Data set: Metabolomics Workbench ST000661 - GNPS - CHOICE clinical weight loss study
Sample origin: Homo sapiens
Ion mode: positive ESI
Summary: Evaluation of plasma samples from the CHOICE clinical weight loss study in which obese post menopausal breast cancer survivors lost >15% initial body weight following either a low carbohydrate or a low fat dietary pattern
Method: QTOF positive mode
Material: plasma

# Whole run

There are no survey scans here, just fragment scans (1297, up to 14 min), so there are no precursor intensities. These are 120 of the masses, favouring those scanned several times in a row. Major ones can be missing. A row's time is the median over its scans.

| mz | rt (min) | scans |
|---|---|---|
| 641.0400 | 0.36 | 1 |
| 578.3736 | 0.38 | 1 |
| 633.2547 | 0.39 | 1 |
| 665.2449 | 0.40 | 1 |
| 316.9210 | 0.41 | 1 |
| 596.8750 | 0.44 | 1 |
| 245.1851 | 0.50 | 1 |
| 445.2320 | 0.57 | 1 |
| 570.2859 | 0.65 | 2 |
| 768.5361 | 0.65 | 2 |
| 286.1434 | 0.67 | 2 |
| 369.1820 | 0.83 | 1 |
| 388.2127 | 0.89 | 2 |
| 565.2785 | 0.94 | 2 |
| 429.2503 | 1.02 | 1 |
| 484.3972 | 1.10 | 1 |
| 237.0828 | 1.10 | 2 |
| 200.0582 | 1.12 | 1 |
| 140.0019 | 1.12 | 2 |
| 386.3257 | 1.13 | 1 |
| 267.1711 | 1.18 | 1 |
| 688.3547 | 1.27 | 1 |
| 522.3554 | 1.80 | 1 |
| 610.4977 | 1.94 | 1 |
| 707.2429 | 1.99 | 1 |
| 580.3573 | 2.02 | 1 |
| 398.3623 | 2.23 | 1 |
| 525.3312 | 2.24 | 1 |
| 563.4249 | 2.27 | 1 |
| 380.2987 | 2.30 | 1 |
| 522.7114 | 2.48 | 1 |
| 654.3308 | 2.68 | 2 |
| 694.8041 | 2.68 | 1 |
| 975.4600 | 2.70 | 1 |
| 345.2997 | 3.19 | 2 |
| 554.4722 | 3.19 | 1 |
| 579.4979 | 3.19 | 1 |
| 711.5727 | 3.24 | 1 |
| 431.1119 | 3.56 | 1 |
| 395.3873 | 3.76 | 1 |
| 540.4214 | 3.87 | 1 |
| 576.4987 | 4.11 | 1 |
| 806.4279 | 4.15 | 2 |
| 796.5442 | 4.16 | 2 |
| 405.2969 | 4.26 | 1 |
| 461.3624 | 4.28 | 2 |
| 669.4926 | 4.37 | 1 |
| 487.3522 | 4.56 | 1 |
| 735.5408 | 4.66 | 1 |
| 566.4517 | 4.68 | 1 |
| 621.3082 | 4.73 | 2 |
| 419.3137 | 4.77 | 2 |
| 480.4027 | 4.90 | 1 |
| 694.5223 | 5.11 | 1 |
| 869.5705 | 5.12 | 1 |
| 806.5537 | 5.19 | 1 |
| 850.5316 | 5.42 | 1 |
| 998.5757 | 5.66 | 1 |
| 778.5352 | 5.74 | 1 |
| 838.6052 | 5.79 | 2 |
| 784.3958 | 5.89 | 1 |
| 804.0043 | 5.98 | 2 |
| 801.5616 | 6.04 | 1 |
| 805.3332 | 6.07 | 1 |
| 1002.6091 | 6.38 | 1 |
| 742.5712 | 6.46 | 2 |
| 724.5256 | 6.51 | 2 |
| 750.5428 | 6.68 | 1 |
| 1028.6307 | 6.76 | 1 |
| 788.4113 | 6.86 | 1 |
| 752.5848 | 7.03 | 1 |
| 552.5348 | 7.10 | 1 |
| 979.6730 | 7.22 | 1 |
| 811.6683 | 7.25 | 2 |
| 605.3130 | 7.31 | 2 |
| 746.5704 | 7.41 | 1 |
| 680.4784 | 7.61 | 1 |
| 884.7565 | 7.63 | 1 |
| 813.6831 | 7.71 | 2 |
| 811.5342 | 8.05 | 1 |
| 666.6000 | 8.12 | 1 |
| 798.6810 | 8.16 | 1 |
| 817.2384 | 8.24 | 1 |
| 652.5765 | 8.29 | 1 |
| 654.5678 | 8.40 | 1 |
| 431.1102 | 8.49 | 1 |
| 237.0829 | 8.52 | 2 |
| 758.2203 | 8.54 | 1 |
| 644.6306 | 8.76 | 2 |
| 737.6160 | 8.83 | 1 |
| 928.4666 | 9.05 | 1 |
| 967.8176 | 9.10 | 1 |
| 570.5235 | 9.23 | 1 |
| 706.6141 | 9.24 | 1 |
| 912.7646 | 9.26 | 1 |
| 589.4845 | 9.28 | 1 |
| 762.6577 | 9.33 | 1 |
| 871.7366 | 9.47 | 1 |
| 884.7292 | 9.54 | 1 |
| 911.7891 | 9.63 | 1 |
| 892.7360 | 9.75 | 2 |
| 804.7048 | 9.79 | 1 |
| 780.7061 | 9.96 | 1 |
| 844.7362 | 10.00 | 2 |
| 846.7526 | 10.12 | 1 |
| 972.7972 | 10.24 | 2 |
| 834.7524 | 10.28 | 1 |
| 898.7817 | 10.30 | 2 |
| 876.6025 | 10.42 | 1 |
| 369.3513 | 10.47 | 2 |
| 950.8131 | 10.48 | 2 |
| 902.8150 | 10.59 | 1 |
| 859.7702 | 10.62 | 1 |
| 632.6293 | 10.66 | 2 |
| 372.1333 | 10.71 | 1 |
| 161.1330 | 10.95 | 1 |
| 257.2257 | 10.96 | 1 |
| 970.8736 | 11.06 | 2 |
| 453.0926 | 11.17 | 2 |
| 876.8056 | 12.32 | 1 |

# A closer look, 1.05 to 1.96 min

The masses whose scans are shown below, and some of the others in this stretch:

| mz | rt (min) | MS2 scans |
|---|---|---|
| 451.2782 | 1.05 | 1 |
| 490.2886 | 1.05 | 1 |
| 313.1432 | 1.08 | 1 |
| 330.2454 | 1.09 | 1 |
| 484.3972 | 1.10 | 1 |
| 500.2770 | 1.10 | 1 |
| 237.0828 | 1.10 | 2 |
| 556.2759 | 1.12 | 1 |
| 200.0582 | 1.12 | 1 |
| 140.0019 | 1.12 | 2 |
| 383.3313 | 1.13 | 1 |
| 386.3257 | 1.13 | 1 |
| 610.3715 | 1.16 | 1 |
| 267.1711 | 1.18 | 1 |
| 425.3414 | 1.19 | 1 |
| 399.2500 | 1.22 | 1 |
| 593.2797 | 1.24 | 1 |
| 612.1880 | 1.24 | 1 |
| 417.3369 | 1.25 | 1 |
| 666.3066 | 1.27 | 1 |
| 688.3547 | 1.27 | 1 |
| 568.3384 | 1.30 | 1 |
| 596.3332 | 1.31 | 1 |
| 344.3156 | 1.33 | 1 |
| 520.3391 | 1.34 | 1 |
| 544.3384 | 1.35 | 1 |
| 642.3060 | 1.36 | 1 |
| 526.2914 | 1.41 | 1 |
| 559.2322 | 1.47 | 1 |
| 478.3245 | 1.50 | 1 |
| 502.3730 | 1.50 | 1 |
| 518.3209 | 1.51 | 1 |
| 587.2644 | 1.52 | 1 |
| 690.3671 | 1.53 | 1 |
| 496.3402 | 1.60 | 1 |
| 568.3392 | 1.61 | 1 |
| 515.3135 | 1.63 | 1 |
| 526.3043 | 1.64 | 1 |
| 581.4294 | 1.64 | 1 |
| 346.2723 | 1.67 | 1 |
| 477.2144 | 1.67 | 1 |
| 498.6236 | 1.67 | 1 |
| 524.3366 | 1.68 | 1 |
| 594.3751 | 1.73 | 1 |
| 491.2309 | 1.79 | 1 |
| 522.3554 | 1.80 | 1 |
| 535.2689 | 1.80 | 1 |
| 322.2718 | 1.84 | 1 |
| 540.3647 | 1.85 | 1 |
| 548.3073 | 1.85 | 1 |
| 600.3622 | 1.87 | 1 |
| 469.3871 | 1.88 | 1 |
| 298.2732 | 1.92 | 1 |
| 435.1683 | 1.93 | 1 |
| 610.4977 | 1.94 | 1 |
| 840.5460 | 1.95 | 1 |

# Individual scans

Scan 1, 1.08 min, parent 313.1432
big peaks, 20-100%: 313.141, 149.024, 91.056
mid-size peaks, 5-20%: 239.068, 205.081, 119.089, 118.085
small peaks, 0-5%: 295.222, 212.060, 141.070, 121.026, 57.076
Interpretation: [M+H]+ of C19H20O4; probably Benzyl butyl phthalate, CCCCOC(=O)c1ccccc1C(=O)OCc1ccccc1 or a near isomer. This scan alone may not settle the call.
Fragment ions: 313.141: C19H21O4+ precursor; 149.024: C8H5O3+ (loss of C11H16O)

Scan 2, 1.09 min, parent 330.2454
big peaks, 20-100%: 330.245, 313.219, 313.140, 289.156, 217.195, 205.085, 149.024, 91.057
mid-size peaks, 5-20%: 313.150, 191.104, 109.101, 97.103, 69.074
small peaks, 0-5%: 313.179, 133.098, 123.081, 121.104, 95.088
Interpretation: Neutral losses: NH3 to 313.219. Low-mass fragments fit 109.101 C8H13+.

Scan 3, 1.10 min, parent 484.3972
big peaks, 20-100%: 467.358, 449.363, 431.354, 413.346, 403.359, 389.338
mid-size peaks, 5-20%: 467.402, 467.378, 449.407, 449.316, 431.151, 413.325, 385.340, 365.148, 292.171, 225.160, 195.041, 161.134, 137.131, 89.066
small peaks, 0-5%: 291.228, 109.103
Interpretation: Tentative composition C28H54NO5+. This ion alone may not settle the call.
Fragment ions: 449.363: C28H49O4+ (loss of H2O + NH3); 431.354: C28H47O3+ (loss of 2 H2O + NH3); 413.325: C24H45O5+ (loss of C4H9N); 403.359: C27H47O2+; 161.134: C12H17+

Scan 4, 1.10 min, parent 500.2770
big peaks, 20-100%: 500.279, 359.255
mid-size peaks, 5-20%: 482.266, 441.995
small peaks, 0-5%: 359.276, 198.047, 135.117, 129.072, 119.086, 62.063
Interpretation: Tentative composition C25H43NO7P+. This scan alone may not settle the call.

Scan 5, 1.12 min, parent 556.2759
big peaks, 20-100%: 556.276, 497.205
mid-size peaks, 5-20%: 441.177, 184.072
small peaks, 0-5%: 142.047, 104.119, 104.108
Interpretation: Neutral losses: C3H9N to 497.205. Low-mass fragments fit 104.119 C4H14N3+, 104.108 C5H14NO+.

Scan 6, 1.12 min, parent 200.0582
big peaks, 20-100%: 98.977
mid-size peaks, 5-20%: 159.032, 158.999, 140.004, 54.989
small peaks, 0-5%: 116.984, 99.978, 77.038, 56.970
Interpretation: Likely calcium adduct ion: CaC7H14NO3+.

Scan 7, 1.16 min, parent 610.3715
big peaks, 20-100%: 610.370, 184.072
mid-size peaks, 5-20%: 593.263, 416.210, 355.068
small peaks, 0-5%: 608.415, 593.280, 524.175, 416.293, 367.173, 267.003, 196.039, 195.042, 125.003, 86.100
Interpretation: Tentative composition C29H57NO10P+.

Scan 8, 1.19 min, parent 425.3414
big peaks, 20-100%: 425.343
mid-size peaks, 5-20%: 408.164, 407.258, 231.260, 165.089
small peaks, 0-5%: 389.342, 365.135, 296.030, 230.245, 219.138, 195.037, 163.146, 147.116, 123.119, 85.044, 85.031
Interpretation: Tentative composition C29H45O2+.

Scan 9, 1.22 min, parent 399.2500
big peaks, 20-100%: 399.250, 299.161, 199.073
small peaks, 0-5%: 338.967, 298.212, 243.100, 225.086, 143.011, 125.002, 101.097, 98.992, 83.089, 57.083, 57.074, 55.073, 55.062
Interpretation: Neutral formula C18H39O7P ([M+H]+); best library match Tri(butoxyethyl)phosphate, SMILES CCCCOCCOP(=O)(OCCOCCCC)OCCOCCCC. Alternative with the same formula: CCCCOC(C)OP(=O)(OC(C)OCCCC)OC(C)OCCCC.
Fragment ions: 399.250: C18H40O7P+ precursor; 299.161: C12H28O6P+ (loss of C6H12O); 243.100: C8H20O6P+ (loss of C10H20O); 199.073: C6H16O5P+; 143.011: C2H8O5P+; 101.097: C6H13O+

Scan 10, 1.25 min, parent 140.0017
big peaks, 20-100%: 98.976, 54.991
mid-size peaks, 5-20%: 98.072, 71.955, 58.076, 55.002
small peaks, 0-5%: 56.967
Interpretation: Likely inorganic or metal-containing ion.

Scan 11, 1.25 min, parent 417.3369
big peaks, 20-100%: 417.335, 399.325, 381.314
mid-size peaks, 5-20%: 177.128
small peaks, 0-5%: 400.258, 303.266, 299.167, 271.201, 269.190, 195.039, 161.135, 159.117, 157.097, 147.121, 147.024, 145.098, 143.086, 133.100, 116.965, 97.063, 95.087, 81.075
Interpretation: Composition C27H45O3+; not identified further. This scan alone may not settle the call.
Chance of each structure: CC(C)C(O)CCC(C)C1CC(=O)C2=C3CCC4CC(O)CCC4(C)C3CCC21C as [M+H]+ 0.07; 3beta,7beta-Dihydroxy-5beta-cholestan-26-oic acid, CC(CCCC(C)C1CCC2C3C(O)CC4CC(O)CCC4(C)C3CCC12C)C(=O)O as [M+H-H2O]+ 0.03; DHCEO, CC(C)CCCC(C)C1CCC2C3=CC(=O)C4(O)CC(O)CCC4(C)C3CCC21C as [M+H]+ 0.03; none of these 0.87
Fragment ions: 417.335: C27H45O3+ precursor; 399.325: C27H43O2+ (loss of H2O); 381.314: C27H41O+ (loss of 2 H2O); 177.128: C12H17O+; 159.117: C12H15+; 143.086: C11H11+

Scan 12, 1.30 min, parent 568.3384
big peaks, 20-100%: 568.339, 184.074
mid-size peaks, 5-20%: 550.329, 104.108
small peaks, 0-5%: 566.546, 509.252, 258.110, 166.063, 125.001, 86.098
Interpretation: Fragments are those of a lysophosphatidylcholine. Mass fits LPC 22:6, C30H50NO7P, as [M+H]+.
Fragment ions: 568.339: C30H51NO7P+ precursor; 550.329: C30H49NO6P+ (loss of H2O); 184.074: C5H15NO4P+; 125.001: C2H6O4P+; 104.108: C5H14NO+

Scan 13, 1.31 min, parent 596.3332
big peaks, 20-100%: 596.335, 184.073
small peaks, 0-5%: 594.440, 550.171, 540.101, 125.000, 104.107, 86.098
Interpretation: Candidate ion formulas, none certain: C31H51NO8P+, score 0.18.

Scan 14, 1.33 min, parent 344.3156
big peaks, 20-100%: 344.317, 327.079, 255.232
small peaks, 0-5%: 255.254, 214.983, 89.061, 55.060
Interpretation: Composition C20H42NO3+; not identified further.
Fragment ions: 344.317: C20H42NO3+ precursor; 255.232: C16H31O2+ (loss of C4H11NO)

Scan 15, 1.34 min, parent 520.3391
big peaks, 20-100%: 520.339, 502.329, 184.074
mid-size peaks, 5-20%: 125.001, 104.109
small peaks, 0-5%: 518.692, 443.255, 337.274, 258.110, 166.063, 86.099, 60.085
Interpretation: Composition C26H51NO7P+; not identified further.
Fragment ions: 520.339: C26H51NO7P+ precursor; 502.329: C26H49NO6P+ (loss of H2O); 337.274: C21H37O3+ (loss of C5H14NO4P); 258.110: C8H21NO6P+; 184.074: C5H15NO4P+; 125.001: C2H6O4P+

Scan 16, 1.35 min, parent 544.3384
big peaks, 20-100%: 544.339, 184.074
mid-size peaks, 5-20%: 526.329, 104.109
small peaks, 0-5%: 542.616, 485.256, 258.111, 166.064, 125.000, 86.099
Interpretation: Lipid: LPC 20:4 (C28H50NO7P, [M+H]+).
Fragment ions: 544.339: C28H51NO7P+ precursor; 526.329: C28H49NO6P+ (loss of H2O); 184.074: C5H15NO4P+; 125.000: C2H6O4P+

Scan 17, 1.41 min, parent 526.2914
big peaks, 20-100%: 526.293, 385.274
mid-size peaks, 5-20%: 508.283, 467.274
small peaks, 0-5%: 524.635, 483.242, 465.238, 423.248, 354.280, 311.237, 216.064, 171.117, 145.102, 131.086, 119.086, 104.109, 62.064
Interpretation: [M+H]+ of LPE 22:6, C27H44NO7P (rule-based lipid annotation).
Fragment ions: 526.293: C27H45NO7P+ precursor; 508.283: C27H43NO6P+ (loss of H2O); 385.274: C25H37O3+ (loss of C2H8NO4P); 311.237: C22H31O+

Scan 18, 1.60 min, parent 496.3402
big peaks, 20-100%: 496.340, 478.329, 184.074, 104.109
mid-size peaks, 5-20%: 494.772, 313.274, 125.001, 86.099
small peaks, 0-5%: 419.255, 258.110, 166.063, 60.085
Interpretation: LPC 16:0, C24H50NO7P, [M+H]+ (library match).
Fragment ions: 496.340: C24H51NO7P+ precursor; 478.329: C24H49NO6P+ (loss of H2O); 419.255: C21H40O6P+; 313.274: C19H37O3+ (loss of C5H14NO4P); 258.110: C8H21NO6P+; 184.074: C5H15NO4P+; 166.063: C5H13NO3P+; 125.001: C2H6O4P+

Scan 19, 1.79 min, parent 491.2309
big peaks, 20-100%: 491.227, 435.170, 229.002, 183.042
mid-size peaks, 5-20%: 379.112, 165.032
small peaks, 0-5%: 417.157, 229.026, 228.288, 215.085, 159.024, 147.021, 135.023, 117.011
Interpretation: Tentative composition C23H41O7P2+.
Fragment ions: 435.170: C19H33O7P2+ (loss of C4H8); 165.032: C5H10O4P+; 147.021: C5H8O3P+

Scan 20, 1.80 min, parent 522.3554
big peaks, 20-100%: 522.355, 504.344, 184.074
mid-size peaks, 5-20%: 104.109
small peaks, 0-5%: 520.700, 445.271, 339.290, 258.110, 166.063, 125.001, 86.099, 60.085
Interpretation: Composition C26H53NO7P+; not identified further.
Fragment ions: 522.355: C26H53NO7P+ precursor; 504.344: C26H51NO6P+ (loss of H2O); 339.290: C21H39O3+ (loss of C5H14NO4P); 258.110: C8H21NO6P+; 184.074: C5H15NO4P+; 125.001: C2H6O4P+

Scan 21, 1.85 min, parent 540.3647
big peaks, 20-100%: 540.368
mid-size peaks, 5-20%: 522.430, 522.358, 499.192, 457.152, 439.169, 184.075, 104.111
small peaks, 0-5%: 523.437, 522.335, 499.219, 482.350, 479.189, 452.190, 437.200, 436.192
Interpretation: Tentative composition C26H55NO8P+.

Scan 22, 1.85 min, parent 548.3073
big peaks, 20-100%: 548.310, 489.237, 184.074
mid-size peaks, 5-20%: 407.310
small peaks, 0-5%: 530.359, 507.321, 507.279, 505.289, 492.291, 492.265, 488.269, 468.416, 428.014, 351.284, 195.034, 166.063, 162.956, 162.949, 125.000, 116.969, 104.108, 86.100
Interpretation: Neutral losses: C3H9N to 489.237. Low-mass fragments fit 104.108 C5H14NO+.

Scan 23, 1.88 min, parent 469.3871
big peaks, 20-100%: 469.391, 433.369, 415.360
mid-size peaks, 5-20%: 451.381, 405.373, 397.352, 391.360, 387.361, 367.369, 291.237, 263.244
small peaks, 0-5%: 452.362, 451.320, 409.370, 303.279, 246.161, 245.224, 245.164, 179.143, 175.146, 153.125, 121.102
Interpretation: Ion C28H53O5+, likely [M+H]+ of C28H52O5; structure open.
Fragment ions: 469.391: C28H53O5+ precursor; 451.381: C28H51O4+ (loss of H2O); 433.369: C28H49O3+ (loss of 2 H2O); 415.360: C28H47O2+ (loss of 3 H2O); 409.370: C26H49O3+ (loss of C2H4O2); 405.373: C27H49O2+ (loss of CH2O2 + H2O); 391.360: C26H47O2+ (loss of C2H6O3); 387.361: C27H47O+; 179.143: C12H19O+

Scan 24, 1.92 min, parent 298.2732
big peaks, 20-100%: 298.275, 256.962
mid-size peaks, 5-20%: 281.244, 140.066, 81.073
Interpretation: Composition C18H36NO2+; not identified further.

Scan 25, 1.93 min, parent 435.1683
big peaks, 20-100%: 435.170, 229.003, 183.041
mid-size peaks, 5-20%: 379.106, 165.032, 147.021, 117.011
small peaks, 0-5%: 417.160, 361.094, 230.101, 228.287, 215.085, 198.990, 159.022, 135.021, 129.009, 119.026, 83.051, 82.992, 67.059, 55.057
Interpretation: Ion C19H33O7P2+, likely [M+H]+ of C19H32O7P2; structure open.
Chance of each structure for C19H32O7P2 [M+H]+: CC(C)(C)c1ccc(OP2OCC(CO)(COP(O)O)CO2)c(C(C)(C)C)c1 (in silico) 0.20; none of these 0.80
Fragment ions: 435.170: C19H33O7P2+ precursor; 417.160: C19H31O6P2+ (loss of H2O); 379.106: C15H25O7P2+ (loss of C4H8); 229.003: C5H11O6P2+; 165.032: C5H10O4P+; 159.022: C6H8O3P+; 147.021: C5H8O3P+; 135.021: C4H8O3P+

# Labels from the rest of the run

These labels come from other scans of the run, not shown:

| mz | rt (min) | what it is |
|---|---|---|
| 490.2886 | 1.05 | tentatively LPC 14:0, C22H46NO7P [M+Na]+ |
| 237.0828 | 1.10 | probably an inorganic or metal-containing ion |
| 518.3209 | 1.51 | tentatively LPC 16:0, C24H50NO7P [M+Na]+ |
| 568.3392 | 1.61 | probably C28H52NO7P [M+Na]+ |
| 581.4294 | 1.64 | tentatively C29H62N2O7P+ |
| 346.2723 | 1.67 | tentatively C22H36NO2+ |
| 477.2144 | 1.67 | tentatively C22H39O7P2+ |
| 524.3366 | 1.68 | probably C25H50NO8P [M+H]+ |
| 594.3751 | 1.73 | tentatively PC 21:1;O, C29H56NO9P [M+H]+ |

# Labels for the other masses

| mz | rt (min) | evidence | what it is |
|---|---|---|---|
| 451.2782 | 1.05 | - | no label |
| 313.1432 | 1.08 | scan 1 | likely Benzyl butyl phthalate or an isomer, C19H20O4 [M+H]+, usually a lab contaminant |
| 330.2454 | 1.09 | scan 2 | no label |
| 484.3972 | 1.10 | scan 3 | tentatively C28H54NO5+ |
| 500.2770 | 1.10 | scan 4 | tentatively C25H43NO7P+ |
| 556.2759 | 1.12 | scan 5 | no label |
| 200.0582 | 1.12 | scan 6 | probably a calcium adduct ion |
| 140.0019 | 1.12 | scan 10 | probably an inorganic or metal-containing ion |
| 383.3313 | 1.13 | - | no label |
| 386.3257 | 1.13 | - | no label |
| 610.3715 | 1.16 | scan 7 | tentatively C29H57NO10P+ |
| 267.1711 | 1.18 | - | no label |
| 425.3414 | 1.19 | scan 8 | tentatively C29H45O2+ |
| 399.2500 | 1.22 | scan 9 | putatively Tri(butoxyethyl)phosphate or an isomer, C18H39O7P [M+H]+, usually a lab contaminant |
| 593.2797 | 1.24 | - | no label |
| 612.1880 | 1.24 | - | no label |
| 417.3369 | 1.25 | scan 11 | probably C27H45O3+ |
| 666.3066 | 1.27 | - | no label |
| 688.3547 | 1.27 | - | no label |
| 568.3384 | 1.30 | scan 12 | LPC 22:6, C30H50NO7P [M+H]+ |
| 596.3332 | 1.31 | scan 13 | no label |
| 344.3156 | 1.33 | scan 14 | C20H42NO3+ |
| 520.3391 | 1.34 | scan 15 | C26H51NO7P+ |
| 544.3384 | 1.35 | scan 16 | LPC 20:4, C28H50NO7P [M+H]+ |
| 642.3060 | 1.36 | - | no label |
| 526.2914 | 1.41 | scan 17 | LPE 22:6, C27H44NO7P [M+H]+ |
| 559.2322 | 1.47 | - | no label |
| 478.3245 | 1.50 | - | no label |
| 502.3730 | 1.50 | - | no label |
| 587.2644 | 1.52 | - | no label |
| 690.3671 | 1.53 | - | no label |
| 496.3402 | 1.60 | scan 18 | putatively LPC 16:0, C24H50NO7P [M+H]+ |
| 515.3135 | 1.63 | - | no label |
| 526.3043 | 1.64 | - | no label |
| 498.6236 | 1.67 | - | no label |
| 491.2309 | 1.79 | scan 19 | tentatively C23H41O7P2+ |
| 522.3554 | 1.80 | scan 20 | C26H53NO7P+ |
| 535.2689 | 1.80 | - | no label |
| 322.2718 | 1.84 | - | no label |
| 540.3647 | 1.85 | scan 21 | tentatively C26H55NO8P+ |
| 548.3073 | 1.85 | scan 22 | no label |
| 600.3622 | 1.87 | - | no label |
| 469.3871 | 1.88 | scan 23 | probably C28H52O5 [M+H]+ |
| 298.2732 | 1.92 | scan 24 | probably C18H36NO2+ |
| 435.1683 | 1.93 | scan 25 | probably C19H32O7P2 [M+H]+ |
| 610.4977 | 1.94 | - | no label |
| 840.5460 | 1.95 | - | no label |